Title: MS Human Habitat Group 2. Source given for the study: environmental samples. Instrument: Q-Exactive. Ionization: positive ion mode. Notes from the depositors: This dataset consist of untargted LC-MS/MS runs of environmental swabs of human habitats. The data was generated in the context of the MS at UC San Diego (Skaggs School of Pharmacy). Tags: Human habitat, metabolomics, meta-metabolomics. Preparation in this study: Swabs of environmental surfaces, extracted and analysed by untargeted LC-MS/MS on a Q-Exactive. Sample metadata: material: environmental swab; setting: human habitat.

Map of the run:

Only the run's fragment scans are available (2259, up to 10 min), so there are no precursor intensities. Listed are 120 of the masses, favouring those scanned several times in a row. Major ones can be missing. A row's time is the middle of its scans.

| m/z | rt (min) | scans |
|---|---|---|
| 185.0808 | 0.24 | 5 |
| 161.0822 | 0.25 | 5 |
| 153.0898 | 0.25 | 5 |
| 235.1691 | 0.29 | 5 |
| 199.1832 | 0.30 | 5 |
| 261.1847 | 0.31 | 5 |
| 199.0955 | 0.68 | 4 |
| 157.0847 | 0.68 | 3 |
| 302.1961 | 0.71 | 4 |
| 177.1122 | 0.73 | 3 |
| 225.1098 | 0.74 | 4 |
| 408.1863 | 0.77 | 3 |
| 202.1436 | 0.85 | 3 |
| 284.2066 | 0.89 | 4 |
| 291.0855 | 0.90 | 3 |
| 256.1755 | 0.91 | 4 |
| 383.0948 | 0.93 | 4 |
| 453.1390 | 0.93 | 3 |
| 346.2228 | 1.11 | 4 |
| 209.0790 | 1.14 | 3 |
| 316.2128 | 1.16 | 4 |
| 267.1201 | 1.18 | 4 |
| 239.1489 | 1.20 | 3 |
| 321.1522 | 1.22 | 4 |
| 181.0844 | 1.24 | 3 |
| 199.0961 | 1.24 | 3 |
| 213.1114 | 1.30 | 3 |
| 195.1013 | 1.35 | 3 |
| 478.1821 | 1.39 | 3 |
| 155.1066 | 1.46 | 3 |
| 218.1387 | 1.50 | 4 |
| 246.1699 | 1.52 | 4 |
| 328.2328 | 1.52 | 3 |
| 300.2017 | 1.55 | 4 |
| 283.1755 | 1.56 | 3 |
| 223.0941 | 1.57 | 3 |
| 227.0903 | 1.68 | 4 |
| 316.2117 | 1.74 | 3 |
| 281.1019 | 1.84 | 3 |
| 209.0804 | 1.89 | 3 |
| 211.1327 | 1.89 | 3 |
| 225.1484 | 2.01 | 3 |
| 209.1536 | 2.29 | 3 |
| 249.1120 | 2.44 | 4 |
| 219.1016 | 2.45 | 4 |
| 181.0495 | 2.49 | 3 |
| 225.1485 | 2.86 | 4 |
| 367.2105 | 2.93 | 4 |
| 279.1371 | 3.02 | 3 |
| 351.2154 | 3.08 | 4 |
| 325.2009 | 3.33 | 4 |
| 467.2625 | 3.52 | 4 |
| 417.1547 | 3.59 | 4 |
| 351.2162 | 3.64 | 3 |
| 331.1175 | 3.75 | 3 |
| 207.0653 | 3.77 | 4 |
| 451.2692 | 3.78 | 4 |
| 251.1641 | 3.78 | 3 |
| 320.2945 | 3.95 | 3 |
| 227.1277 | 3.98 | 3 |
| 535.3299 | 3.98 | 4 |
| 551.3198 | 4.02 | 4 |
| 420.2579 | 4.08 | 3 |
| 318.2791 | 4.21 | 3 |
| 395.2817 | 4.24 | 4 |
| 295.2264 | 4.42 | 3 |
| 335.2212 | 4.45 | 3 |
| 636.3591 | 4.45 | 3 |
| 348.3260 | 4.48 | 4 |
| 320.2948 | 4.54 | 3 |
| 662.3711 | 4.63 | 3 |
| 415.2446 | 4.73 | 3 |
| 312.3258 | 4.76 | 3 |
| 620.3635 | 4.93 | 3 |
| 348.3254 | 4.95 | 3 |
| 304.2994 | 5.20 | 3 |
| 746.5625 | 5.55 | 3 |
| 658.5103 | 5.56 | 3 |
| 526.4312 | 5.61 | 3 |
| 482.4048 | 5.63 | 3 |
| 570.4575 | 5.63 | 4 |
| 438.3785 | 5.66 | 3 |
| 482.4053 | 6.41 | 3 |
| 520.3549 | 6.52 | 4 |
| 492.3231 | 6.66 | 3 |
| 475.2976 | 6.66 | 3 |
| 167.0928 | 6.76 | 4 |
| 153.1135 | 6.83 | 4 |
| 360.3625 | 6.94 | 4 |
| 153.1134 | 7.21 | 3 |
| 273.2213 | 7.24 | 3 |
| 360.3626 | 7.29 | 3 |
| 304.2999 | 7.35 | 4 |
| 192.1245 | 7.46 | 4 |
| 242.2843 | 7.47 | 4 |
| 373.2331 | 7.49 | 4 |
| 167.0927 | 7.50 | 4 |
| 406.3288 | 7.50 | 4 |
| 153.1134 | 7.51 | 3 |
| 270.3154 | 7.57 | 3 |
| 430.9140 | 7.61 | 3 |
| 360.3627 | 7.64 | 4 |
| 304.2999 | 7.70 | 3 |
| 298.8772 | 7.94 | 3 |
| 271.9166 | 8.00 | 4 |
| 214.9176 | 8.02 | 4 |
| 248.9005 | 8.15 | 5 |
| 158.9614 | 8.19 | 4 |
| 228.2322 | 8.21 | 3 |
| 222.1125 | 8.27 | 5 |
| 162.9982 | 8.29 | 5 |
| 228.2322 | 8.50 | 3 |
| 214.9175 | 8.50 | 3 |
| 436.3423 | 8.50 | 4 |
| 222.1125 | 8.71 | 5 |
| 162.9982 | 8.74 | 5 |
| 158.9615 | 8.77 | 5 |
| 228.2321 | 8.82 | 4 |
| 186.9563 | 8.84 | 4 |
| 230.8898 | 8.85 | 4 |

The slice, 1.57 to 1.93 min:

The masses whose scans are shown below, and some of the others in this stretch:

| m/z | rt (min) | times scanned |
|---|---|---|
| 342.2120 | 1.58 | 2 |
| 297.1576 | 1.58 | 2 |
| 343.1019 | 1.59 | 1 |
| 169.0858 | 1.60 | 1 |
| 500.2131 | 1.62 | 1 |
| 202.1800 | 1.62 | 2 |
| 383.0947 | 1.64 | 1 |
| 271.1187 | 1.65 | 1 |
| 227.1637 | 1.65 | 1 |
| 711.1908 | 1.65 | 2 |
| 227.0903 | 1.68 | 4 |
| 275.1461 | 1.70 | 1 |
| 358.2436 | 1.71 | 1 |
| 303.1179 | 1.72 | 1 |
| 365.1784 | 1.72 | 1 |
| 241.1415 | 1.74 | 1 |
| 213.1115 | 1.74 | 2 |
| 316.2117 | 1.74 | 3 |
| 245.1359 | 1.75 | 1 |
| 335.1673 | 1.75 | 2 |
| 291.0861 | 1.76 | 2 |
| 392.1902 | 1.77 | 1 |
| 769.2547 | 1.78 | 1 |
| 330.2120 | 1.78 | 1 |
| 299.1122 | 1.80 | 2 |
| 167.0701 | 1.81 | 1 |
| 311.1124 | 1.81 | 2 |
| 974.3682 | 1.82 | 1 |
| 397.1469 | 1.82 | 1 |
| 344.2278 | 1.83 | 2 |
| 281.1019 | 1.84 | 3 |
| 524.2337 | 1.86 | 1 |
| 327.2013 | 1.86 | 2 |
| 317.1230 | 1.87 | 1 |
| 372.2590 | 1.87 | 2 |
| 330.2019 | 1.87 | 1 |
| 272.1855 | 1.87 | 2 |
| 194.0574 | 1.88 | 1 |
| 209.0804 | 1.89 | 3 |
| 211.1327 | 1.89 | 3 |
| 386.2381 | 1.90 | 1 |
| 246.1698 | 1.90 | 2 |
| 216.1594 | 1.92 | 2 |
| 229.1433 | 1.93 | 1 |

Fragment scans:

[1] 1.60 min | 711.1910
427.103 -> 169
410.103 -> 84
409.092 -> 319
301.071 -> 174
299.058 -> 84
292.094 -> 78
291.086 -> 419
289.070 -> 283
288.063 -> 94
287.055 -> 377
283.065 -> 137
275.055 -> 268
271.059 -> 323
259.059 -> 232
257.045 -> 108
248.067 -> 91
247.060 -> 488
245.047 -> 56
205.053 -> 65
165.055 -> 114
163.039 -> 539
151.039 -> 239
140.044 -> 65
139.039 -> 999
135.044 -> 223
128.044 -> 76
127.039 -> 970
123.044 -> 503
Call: Likely formula C35H34O16 ([M+H]+, ion C35H35O16+). Confidence 0.98. Class: Flavonoids.
Ranked candidates for C35H34O16 [M+H]+: 0.16 Oc1cc(O)c2c(c1)OC(c1ccc(O)c(O)c1)C(OC1OCC(O)C(O)C1O)C2c1c(O)cc(O)c2c1OC(c1ccc(O)c(O)c1)C(O)C2 (in silico); 0.06 Oc1cc(O)c2c(c1)OC(c1ccc(O)c(O)c1)C(O)C2c1c(OC2OCC(O)C(O)C2O)cc(O)c2c1OC(c1ccc(O)c(O)c1)C(O)C2; 0.78 other
Fragment ions: 427.103 C22H19O9+; 409.092 C22H17O8+; 301.071 C16H13O6+; 291.086 C15H15O6+; 289.070 C15H13O6+; 287.055 C15H11O6+; 275.055 C14H11O6+; 271.059 C15H11O5+; 259.059 C14H11O5+; 257.045 C14H9O5+; 247.060 C13H11O5+; 165.055 C9H9O3+; 163.039 C9H7O3+; 151.039 C8H7O3+; 139.039 C7H7O3+; 135.044 C8H7O2+; 127.039 C6H7O3+; 123.044 C7H7O2+

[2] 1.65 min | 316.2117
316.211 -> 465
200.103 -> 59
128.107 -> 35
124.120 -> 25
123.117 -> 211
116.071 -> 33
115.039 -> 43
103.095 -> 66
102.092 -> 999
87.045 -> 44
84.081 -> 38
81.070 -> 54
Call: Likely formula C16H29NO5 ([M+H]+, ion C16H30NO5+). Confidence 0.91. Class: Fatty Acyls.
Ranked candidates for C16H29NO5 [M+H]+: 0.11 COC(=O)CCC(=O)OCCN1C(C)(C)CC(O)CC1(C)C; 0.03 CC1(C)CC(OC(=O)CCCC(=O)O)CC(C)(C)N1CCO (in silico); 0.03 COC(=O)CCC(=O)OC1CC(C)(C)N(CCO)C(C)(C)C1 (in silico); 0.83 other
Fragment ions: 316.211 C16H30NO5+ (precursor); 123.117 C9H15+ loss of C7H15NO5; 115.039 C5H7O3+; 102.092 C5H12NO+; 87.045 C4H7O2+; 81.070 C6H9+

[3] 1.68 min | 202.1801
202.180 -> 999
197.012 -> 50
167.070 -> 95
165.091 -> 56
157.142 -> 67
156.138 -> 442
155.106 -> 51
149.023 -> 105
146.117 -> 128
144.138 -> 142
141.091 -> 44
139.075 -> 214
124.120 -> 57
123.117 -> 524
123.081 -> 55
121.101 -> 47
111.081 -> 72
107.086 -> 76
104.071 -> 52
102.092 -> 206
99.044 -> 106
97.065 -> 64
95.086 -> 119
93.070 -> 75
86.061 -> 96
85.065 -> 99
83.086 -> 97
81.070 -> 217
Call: Composition C11H24NO2+; not identified further. Confidence 1.00.
Fragment ions: 202.180 C11H24NO2+ (precursor); 156.138 C9H18NO+ loss of C2H6O; 123.117 C9H15+; 121.101 C9H13+; 111.081 C7H11O+; 107.086 C8H11+; 99.044 C5H7O2+; 97.065 C6H9O+; 95.086 C7H11+; 93.070 C7H9+; 85.065 C5H9O+ loss of C6H15NO; 83.086 C6H11+ loss of C5H13NO2; 81.070 C6H9+

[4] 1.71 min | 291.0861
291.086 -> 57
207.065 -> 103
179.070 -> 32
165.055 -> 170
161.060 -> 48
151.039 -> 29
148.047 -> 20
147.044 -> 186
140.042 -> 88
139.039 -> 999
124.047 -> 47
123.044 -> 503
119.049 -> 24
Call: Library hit: epicatechin; C15H14O6; [M+H]+; Oc1cc(O)c2c(c1)OC(c1ccc(O)c(O)c1)C(O)C2. Alternative with the same formula: 3`,4,4`,5,7-Pentahydroxyflavan (Oc1cc(O)c2c(c1)OC(c1ccc(O)c(O)c1)CC2O). Belongs to Phenylpropanoids and polyketides > Flavonoids.
Fragment ions: 291.086 C15H15O6+ (precursor); 207.065 C11H11O4+ loss of C4H4O2; 179.070 C10H11O3+ loss of C5H4O3; 165.055 C9H9O3+ loss of C6H6O3; 161.060 C10H9O2+ loss of C5H6O4; 151.039 C8H7O3+ loss of C7H8O3; 147.044 C9H7O2+ loss of C6H8O4; 139.039 C7H7O3+ loss of C8H8O3; 123.044 C7H7O2+ loss of C8H8O4; 119.049 C8H7O+ loss of C7H8O5

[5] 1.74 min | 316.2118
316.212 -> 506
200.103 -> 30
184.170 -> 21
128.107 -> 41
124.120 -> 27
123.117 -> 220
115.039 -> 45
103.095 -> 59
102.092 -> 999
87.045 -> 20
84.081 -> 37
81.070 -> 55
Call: Likely formula C16H29NO5 ([M+H]+, ion C16H30NO5+). Confidence 0.91. Class: Fatty Acyls.
Ranked candidates for C16H29NO5 [M+H]+: 0.11 COC(=O)CCC(=O)OCCN1C(C)(C)CC(O)CC1(C)C; 0.03 CC1(C)CC(OC(=O)CCCC(=O)O)CC(C)(C)N1CCO (in silico); 0.03 COC(=O)CCC(=O)OC1CC(C)(C)N(CCO)C(C)(C)C1 (in silico); 0.83 other
Fragment ions: 316.212 C16H30NO5+ (precursor); 128.107 C7H14NO+ loss of C9H16O4; 123.117 C9H15+ loss of C7H15NO5; 115.039 C5H7O3+; 102.092 C5H12NO+; 81.070 C6H9+

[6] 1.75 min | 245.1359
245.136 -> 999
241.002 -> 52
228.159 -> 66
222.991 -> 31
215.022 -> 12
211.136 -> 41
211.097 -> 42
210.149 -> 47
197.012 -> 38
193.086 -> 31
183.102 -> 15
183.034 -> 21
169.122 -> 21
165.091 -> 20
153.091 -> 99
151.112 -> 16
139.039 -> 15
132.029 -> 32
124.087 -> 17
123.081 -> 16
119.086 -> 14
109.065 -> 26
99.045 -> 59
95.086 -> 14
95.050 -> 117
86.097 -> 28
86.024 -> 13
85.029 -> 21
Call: Fragments with one fitting formula: 124.087 C6H10N3+, 119.086 C9H11+, 95.086 C7H11+, 86.097 C5H12N+. Possible markers: 86.097 (leucine or isoleucine immonium). No formula scored well. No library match.

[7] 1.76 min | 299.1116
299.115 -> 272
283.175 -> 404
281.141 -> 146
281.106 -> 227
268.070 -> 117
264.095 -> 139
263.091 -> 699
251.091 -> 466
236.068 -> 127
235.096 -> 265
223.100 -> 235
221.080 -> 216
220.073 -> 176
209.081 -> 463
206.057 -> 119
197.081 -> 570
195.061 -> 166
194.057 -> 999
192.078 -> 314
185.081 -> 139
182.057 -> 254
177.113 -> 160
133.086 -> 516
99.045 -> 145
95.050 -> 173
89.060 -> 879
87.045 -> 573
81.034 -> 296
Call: Tentative composition C14H19O7+. A better scan would help confirm this. Confidence 0.74.
Fragment ions: 299.115 C14H19O7+ (precursor); 263.091 C14H15O5+ loss of 2 H2O; 251.091 C13H15O5+ loss of CH4O2; 236.068 C12H12O5+•; 235.096 C13H15O4+ loss of CH2O2 + H2O; 221.080 C12H13O4+ loss of C2H6O3; 220.073 C12H12O4+•; 209.081 C11H13O4+ loss of C3H6O3; 206.057 C11H10O4+•; 197.081 C10H13O4+ loss of C4H6O3; 194.057 C10H10O4+•; 192.078 C11H12O3+•; 185.081 C9H13O4+ loss of C5H6O3; 182.057 C9H10O4+•; 99.045 C5H7O2+; 95.050 C6H7O+; 89.060 C4H9O2+; 87.045 C4H7O2+; 81.034 C5H5O+

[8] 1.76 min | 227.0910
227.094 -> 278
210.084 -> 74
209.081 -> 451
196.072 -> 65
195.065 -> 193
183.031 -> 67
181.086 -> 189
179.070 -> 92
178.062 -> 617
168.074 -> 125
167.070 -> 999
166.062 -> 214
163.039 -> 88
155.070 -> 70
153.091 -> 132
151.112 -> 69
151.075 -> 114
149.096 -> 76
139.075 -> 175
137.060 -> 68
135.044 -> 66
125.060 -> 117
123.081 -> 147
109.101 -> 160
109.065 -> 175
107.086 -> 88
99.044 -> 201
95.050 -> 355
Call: Composition C11H15O5+; not identified further. Confidence 1.00.
Fragment ions: 209.081 C11H13O4+ loss of H2O; 195.065 C10H11O4+ loss of CH4O; 181.086 C10H13O3+ loss of CH2O2; 179.070 C10H11O3+ loss of CH4O2; 178.062 C10H10O3+•; 167.070 C9H11O3+ loss of C2H4O2; 166.062 C9H10O3+•; 163.039 C9H7O3+; 155.070 C8H11O3+ loss of C3H4O2; 153.091 C9H13O2+ loss of C2H2O3; 151.075 C9H11O2+ loss of C2H4O3; 149.096 C10H13O+ loss of CH2O4; 139.075 C8H11O2+ loss of C3H4O3; 137.060 C8H9O2+ loss of C3H6O3; 135.044 C8H7O2+ loss of C3H8O3; 125.060 C7H9O2+ loss of C4H6O3; 123.081 C8H11O+ loss of C3H4O4; 109.101 C8H13+ loss of C3H2O5; 109.065 C7H9O+ loss of C4H6O4; 107.086 C8H11+ loss of C3H4O5; 99.044 C5H7O2+ loss of C6H8O3; 95.050 C6H7O+ loss of C5H8O4

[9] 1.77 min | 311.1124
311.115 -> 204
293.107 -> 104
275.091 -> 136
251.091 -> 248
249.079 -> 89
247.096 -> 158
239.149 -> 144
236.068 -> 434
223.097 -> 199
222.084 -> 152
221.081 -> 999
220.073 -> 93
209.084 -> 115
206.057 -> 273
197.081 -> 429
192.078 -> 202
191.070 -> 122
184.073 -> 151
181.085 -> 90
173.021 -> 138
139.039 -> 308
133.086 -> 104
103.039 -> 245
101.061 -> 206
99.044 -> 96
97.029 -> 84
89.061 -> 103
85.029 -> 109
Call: Composition C15H19O7+; not identified further. Confidence 0.99.
Fragment ions: 311.115 C15H19O7+ (precursor); 275.091 C15H15O5+ loss of 2 H2O; 251.091 C13H15O5+ loss of C2H4O2; 247.096 C14H15O4+ loss of CH2O2 + H2O; 236.068 C12H12O5+•; 223.097 C12H15O4+ loss of C3H4O3; 221.081 C12H13O4+ loss of C3H6O3; 206.057 C11H10O4+•; 197.081 C10H13O4+ loss of C5H6O3; 192.078 C11H12O3+•; 191.070 C11H11O3+ loss of C4H8O4; 181.085 C10H13O3+ loss of C5H6O4; 139.039 C7H7O3+ loss of C8H12O4; 103.039 C4H7O3+; 99.044 C5H7O2+; 97.029 C5H5O2+; 85.029 C4H5O2+

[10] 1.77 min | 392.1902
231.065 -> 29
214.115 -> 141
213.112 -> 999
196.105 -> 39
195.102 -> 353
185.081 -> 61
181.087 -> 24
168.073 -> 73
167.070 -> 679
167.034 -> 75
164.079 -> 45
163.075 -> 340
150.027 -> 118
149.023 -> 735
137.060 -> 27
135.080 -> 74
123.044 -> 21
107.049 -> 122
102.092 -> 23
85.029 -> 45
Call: [M+NH4]+ of C17H26O9; a weak lead is Dihydrosyringin, COc1cc(CCCO)cc(OC)c1OC1OC(CO)C(O)C(O)C1O or something close to it. Confidence 0.62. Class: Organooxygen compounds.
Fragment ions: 213.112 C11H17O4+ loss of C6H13NO5; 195.102 C11H15O3+ loss of C6H15NO6; 185.081 C9H13O4+; 167.070 C9H11O3+; 167.034 C8H7O4+; 163.075 C10H11O2+; 149.023 C8H5O3+; 135.080 C9H11O+; 107.049 C7H7O+; 85.029 C4H5O2+

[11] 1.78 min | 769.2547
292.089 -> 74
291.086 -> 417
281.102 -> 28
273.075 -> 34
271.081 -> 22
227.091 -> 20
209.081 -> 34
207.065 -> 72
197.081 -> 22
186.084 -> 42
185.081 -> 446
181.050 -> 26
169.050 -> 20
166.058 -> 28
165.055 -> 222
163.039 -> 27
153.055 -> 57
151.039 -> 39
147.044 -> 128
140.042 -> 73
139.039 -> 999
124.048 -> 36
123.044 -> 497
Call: Tentative composition C35H45O19+. Confidence 0.67.
Fragment ions: 291.086 C15H15O6+; 207.065 C11H11O4+; 185.081 C9H13O4+; 165.055 C9H9O3+; 153.055 C8H9O3+; 147.044 C9H7O2+; 139.039 C7H7O3+; 123.044 C7H7O2+

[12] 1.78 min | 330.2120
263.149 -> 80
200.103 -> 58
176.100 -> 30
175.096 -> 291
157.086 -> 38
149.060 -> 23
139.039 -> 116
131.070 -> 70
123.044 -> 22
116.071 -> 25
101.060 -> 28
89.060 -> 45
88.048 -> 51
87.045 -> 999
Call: Tentative composition C13H32NO8+. This ion alone may not settle the call. Confidence 0.52.
Fragment ions: 263.149 C12H23O6+; 175.096 C8H15O4+; 139.039 C7H7O3+; 131.070 C6H11O3+; 89.060 C4H9O2+; 87.045 C4H7O2+

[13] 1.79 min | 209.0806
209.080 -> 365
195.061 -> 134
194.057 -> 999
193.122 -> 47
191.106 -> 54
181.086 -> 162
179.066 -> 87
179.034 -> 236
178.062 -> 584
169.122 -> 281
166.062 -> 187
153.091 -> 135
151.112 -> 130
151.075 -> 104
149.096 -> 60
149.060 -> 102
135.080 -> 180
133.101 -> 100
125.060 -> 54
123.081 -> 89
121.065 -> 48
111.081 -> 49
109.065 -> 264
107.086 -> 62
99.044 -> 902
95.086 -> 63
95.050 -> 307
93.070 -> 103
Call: Composition C11H13O4+; not identified further. Confidence 0.99.
Fragment ions: 209.080 C11H13O4+ (precursor); 194.057 C10H10O4+•; 181.086 C10H13O3+ loss of CO; 179.034 C9H7O4+ loss of C2H6; 178.062 C10H10O3+•; 166.062 C9H10O3+•; 153.091 C9H13O2+ loss of C2O2; 151.075 C9H11O2+ loss of C2H2O2; 149.060 C9H9O2+ loss of C2H4O2; 135.080 C9H11O+ loss of C2H2O3; 125.060 C7H9O2+ loss of C4H4O2; 123.081 C8H11O+ loss of C3H2O3; 121.065 C8H9O+ loss of C3H4O3; 111.081 C7H11O+ loss of C4H2O3; 109.065 C7H9O+ loss of C4H4O3; 107.086 C8H11+ loss of C3H2O4; 99.044 C5H7O2+ loss of C6H6O2; 95.086 C7H11+ loss of C4H2O4; 95.050 C6H7O+ loss of C5H6O3; 93.070 C7H9+ loss of C4H4O4

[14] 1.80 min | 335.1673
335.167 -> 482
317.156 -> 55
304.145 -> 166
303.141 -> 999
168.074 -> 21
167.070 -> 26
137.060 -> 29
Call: Mass differences fit CH4O to 303.141. Candidate ion formulas, none certain: C13H28NaO8+, score 0.64; C19H27O3S+, score 0.30. If right, neutral C13H28O8, [M+Na]+. If C13H28NaO8+: assigned product ions: 317.156 C13H26NaO7+, 303.141 C12H24NaO7+. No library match.

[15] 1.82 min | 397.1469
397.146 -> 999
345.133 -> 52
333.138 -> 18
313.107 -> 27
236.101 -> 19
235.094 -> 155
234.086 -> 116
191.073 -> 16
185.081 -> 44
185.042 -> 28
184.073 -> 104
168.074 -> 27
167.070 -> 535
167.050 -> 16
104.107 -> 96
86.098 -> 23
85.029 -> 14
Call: Appears at about the same time as scan 10, and the two masses fit one molecule, C17H26O9, as [M+NH4]+ there and [M+Na]+ here. That would make the ion C17H26NaO9+.
Ranked candidates for C17H26O9 [M+Na]+: 0.25 Dihydrosyringin, COc1cc(CCCO)cc(OC)c1OC1OC(CO)C(O)C(O)C1O; 0.75 other
Fragment ions: 397.146 C17H26NaO9+ (precursor); 235.094 C11H16NaO4+ loss of C6H10O5; 234.086 C11H15NaO4+•; 185.081 C9H13O4+; 185.042 C6H10NaO5+; 167.070 C9H11O3+

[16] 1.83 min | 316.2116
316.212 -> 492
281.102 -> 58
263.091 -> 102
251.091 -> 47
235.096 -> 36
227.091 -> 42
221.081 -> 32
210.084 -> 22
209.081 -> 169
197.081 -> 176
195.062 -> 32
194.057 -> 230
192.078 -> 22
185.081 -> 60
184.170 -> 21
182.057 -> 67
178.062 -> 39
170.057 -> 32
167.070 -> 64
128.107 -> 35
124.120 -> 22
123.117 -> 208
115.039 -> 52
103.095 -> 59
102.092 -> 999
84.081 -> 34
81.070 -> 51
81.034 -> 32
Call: Likely formula C16H29NO5 ([M+H]+, ion C16H30NO5+). A better scan would help confirm this. Confidence 0.85.
Ranked candidates for C16H29NO5 [M+H]+: 0.09 COC(=O)CCC(=O)OCCN1C(C)(C)CC(O)CC1(C)C; 0.03 CC1(C)CC(OC(=O)CCCC(=O)O)CC(C)(C)N1CCO (in silico); 0.88 other
Fragment ions: 316.212 C16H30NO5+ (precursor); 185.081 C9H13O4+ loss of C7H17NO; 167.070 C9H11O3+; 123.117 C9H15+ loss of C7H15NO5; 115.039 C5H7O3+; 102.092 C5H12NO+; 81.070 C6H9+

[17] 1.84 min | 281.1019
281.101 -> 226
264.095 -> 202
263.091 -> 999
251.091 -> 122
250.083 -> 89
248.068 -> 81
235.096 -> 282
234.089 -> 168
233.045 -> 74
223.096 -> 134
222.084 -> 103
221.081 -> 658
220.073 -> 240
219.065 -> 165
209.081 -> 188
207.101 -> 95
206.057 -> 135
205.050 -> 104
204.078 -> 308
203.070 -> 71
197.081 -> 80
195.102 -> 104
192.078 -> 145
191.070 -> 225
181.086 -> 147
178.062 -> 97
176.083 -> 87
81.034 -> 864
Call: Composition C14H17O6+; not identified further. Confidence 0.99.
Fragment ions: 281.101 C14H17O6+ (precursor); 263.091 C14H15O5+ loss of H2O; 251.091 C13H15O5+ loss of CH2O; 235.096 C13H15O4+ loss of CH2O2; 234.089 C13H14O4+•; 233.045 C12H9O5+; 223.096 C12H15O4+ loss of C2H2O2; 221.081 C12H13O4+ loss of C2H4O2; 220.073 C12H12O4+•; 219.065 C12H11O4+ loss of C2H6O2; 209.081 C11H13O4+ loss of C3H4O2; 207.101 C12H15O3+ loss of C2H2O3; 206.057 C11H10O4+•; 205.050 C11H9O4+ loss of C3H8O2; 204.078 C12H12O3+•; 203.070 C12H11O3+ loss of C2H6O3; 197.081 C10H13O4+ loss of C4H4O2; 195.102 C11H15O3+ loss of C3H2O3; 192.078 C11H12O3+•; 191.070 C11H11O3+ loss of C3H6O3; 181.086 C10H13O3+ loss of C4H4O3; 81.034 C5H5O+

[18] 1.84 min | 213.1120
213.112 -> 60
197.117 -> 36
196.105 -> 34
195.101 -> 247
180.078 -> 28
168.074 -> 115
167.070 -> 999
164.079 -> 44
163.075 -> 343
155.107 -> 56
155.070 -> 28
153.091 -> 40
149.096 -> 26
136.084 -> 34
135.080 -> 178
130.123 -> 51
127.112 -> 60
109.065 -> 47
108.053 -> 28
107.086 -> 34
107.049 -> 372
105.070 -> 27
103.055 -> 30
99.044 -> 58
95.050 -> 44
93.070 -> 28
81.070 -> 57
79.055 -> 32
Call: Composition C11H17O4+; not identified further. Confidence 1.00. Class: Phenols.
Fragment ions: 213.112 C11H17O4+ (precursor); 195.101 C11H15O3+ loss of H2O; 167.070 C9H11O3+ loss of C2H6O; 163.075 C10H11O2+; 155.107 C9H15O2+ loss of C2H2O2; 153.091 C9H13O2+ loss of C2H4O2; 135.080 C9H11O+ loss of C2H6O3; 127.112 C8H15O+ loss of C3H2O3; 109.065 C7H9O+ loss of C4H8O3; 107.049 C7H7O+ loss of C4H10O3; 99.044 C5H7O2+ loss of C6H10O2; 95.050 C6H7O+ loss of C5H10O3; 81.070 C6H9+ loss of C5H8O4

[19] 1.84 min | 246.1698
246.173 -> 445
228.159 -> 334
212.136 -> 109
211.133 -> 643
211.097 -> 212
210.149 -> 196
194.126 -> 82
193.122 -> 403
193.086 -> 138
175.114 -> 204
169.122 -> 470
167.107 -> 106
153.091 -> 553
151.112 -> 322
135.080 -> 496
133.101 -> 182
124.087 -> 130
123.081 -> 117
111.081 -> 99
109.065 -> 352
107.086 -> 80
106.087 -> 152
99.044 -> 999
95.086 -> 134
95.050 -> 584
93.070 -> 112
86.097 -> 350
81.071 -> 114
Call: Composition C12H24NO4+; not identified further. Confidence 1.00.
Fragment ions: 228.159 C12H22NO3+ loss of H2O; 211.133 C12H19O3+ loss of H2O + NH3; 210.149 C12H20NO2+ loss of 2 H2O; 193.122 C12H17O2+ loss of 2 H2O + NH3; 169.122 C10H17O2+ loss of C2H7NO2; 167.107 C10H15O2+; 153.091 C9H13O2+; 151.112 C10H15O+; 135.080 C9H11O+; 123.081 C8H11O+; 111.081 C7H11O+ loss of C5H13NO3; 109.065 C7H9O+; 107.086 C8H11+; 99.044 C5H7O2+ loss of C7H17NO2; 95.086 C7H11+ loss of C5H13NO4; 95.050 C6H7O+; 93.070 C7H9+; 81.071 C6H9+ loss of C6H15NO4

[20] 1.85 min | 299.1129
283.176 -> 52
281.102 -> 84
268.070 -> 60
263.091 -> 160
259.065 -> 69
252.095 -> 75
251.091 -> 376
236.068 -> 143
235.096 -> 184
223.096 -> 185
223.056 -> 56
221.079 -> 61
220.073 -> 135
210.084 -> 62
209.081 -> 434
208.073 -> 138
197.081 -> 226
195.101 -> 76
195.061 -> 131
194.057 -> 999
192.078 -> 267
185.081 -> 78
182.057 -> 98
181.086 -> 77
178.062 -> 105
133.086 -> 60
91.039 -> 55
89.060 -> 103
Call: Composition C14H19O7+; not identified further. Confidence 0.98.
Fragment ions: 281.102 C14H17O6+ loss of H2O; 263.091 C14H15O5+ loss of 2 H2O; 251.091 C13H15O5+ loss of CH4O2; 236.068 C12H12O5+•; 235.096 C13H15O4+ loss of CH2O2 + H2O; 223.096 C12H15O4+ loss of C2H4O3; 220.073 C12H12O4+•; 209.081 C11H13O4+ loss of C3H6O3; 208.073 C11H12O4+•; 197.081 C10H13O4+ loss of C4H6O3; 195.101 C11H15O3+ loss of C3H4O4; 194.057 C10H10O4+•; 192.078 C11H12O3+•; 185.081 C9H13O4+ loss of C5H6O3; 181.086 C10H13O3+ loss of C4H6O4; 178.062 C10H10O3+•; 91.039 C3H7O3+; 89.060 C4H9O2+

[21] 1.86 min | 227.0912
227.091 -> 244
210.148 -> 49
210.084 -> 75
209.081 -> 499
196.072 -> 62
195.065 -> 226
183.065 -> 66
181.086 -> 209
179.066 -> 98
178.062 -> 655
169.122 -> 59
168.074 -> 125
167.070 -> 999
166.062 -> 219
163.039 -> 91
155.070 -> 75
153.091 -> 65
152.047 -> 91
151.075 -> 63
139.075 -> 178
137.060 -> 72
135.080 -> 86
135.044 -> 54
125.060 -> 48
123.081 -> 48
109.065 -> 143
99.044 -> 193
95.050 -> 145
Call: Composition C11H15O5+; not identified further. Confidence 1.00.
Fragment ions: 227.091 C11H15O5+ (precursor); 209.081 C11H13O4+ loss of H2O; 195.065 C10H11O4+ loss of CH4O; 183.065 C9H11O4+ loss of C2H4O; 181.086 C10H13O3+ loss of CH2O2; 178.062 C10H10O3+•; 167.070 C9H11O3+ loss of C2H4O2; 166.062 C9H10O3+•; 163.039 C9H7O3+; 155.070 C8H11O3+ loss of C3H4O2; 153.091 C9H13O2+ loss of C2H2O3; 151.075 C9H11O2+ loss of C2H4O3; 139.075 C8H11O2+ loss of C3H4O3; 137.060 C8H9O2+ loss of C3H6O3; 135.080 C9H11O+ loss of C2H4O4; 135.044 C8H7O2+ loss of C3H8O3; 125.060 C7H9O2+ loss of C4H6O3; 123.081 C8H11O+ loss of C3H4O4; 109.065 C7H9O+ loss of C4H6O4; 99.044 C5H7O2+ loss of C6H8O3; 95.050 C6H7O+ loss of C5H8O4

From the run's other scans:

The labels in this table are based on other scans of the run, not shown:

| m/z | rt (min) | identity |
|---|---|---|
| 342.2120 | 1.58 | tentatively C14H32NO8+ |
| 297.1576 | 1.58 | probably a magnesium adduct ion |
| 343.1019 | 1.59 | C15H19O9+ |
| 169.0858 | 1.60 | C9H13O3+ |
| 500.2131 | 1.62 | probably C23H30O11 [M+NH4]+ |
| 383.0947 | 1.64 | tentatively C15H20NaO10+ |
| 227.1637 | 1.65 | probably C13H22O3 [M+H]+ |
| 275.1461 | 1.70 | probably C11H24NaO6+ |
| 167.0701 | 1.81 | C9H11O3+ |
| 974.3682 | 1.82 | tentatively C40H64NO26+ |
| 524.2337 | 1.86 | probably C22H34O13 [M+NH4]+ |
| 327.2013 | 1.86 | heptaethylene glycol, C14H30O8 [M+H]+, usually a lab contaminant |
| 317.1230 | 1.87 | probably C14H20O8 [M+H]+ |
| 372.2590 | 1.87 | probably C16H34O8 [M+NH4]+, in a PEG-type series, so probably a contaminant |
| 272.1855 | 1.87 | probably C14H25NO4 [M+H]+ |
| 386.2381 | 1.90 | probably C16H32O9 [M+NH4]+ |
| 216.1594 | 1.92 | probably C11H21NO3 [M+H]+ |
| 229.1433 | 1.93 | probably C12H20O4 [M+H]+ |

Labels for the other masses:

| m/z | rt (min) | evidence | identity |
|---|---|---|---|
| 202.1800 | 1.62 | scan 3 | C11H24NO2+ |
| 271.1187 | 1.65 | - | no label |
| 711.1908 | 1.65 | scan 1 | probably C35H34O16 [M+H]+ |
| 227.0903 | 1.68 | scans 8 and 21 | C11H15O5+ |
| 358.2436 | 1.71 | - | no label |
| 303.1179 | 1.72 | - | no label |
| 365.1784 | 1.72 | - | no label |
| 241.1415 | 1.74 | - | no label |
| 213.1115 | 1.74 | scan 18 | C11H17O4+ |
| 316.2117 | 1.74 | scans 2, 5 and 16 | probably C16H29NO5 [M+H]+ |
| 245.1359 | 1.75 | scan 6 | no label |
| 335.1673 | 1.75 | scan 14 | no label |
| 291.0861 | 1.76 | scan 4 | putatively epicatechin or an isomer, C15H14O6 [M+H]+ |
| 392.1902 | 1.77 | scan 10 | tentatively Dihydrosyringin or an isomer, C17H26O9 [M+NH4]+ |
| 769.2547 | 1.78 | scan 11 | tentatively C35H45O19+ |
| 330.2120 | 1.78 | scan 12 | tentatively C13H32NO8+ |
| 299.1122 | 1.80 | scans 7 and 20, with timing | probably [M+H-H2O]+ of the molecule that gives 317.1230 (C14H20O8) |
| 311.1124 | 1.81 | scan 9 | C15H19O7+ |
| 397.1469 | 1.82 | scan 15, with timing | probably [M+Na]+ of the molecule that gives 392.1902 (tentatively Dihydrosyringin or an isomer) |
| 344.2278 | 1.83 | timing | probably [M+NH4]+ of the molecule that gives 327.2013 (heptaethylene glycol), usually a lab contaminant |
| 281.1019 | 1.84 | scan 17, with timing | probably [M+H-2H2O]+ of the molecule that gives 317.1230 (C14H20O8) |
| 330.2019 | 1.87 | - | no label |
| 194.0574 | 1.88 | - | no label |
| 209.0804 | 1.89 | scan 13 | C11H13O4+ |
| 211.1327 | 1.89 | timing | probably [M+H-H2O]+ of the molecule that gives 229.1433 (C12H20O4) |
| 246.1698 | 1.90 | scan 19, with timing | probably [M+NH4]+ of the molecule that gives 229.1433 (C12H20O4) |

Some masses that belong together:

- At 1.77 min, 2 masses probably come from one molecule, tentatively Dihydrosyringin or an isomer (C17H26O9): 392.1902 [M+NH4]+ and 397.1469 [M+Na]+.
- At 1.86 min, 2 masses probably come from one molecule, heptaethylene glycol (C14H30O8), usually a lab contaminant: 327.2013 [M+H]+ and 344.2278 [M+NH4]+.
- At 1.87 min, 3 masses probably come from one molecule, C14H20O8: 317.1230 [M+H]+, 299.1122 [M+H-H2O]+ and 281.1019 [M+H-2H2O]+.
- At 1.93 min, 3 masses probably come from one molecule, C12H20O4: 229.1433 [M+H]+, 246.1698 [M+NH4]+ and 211.1327 [M+H-H2O]+.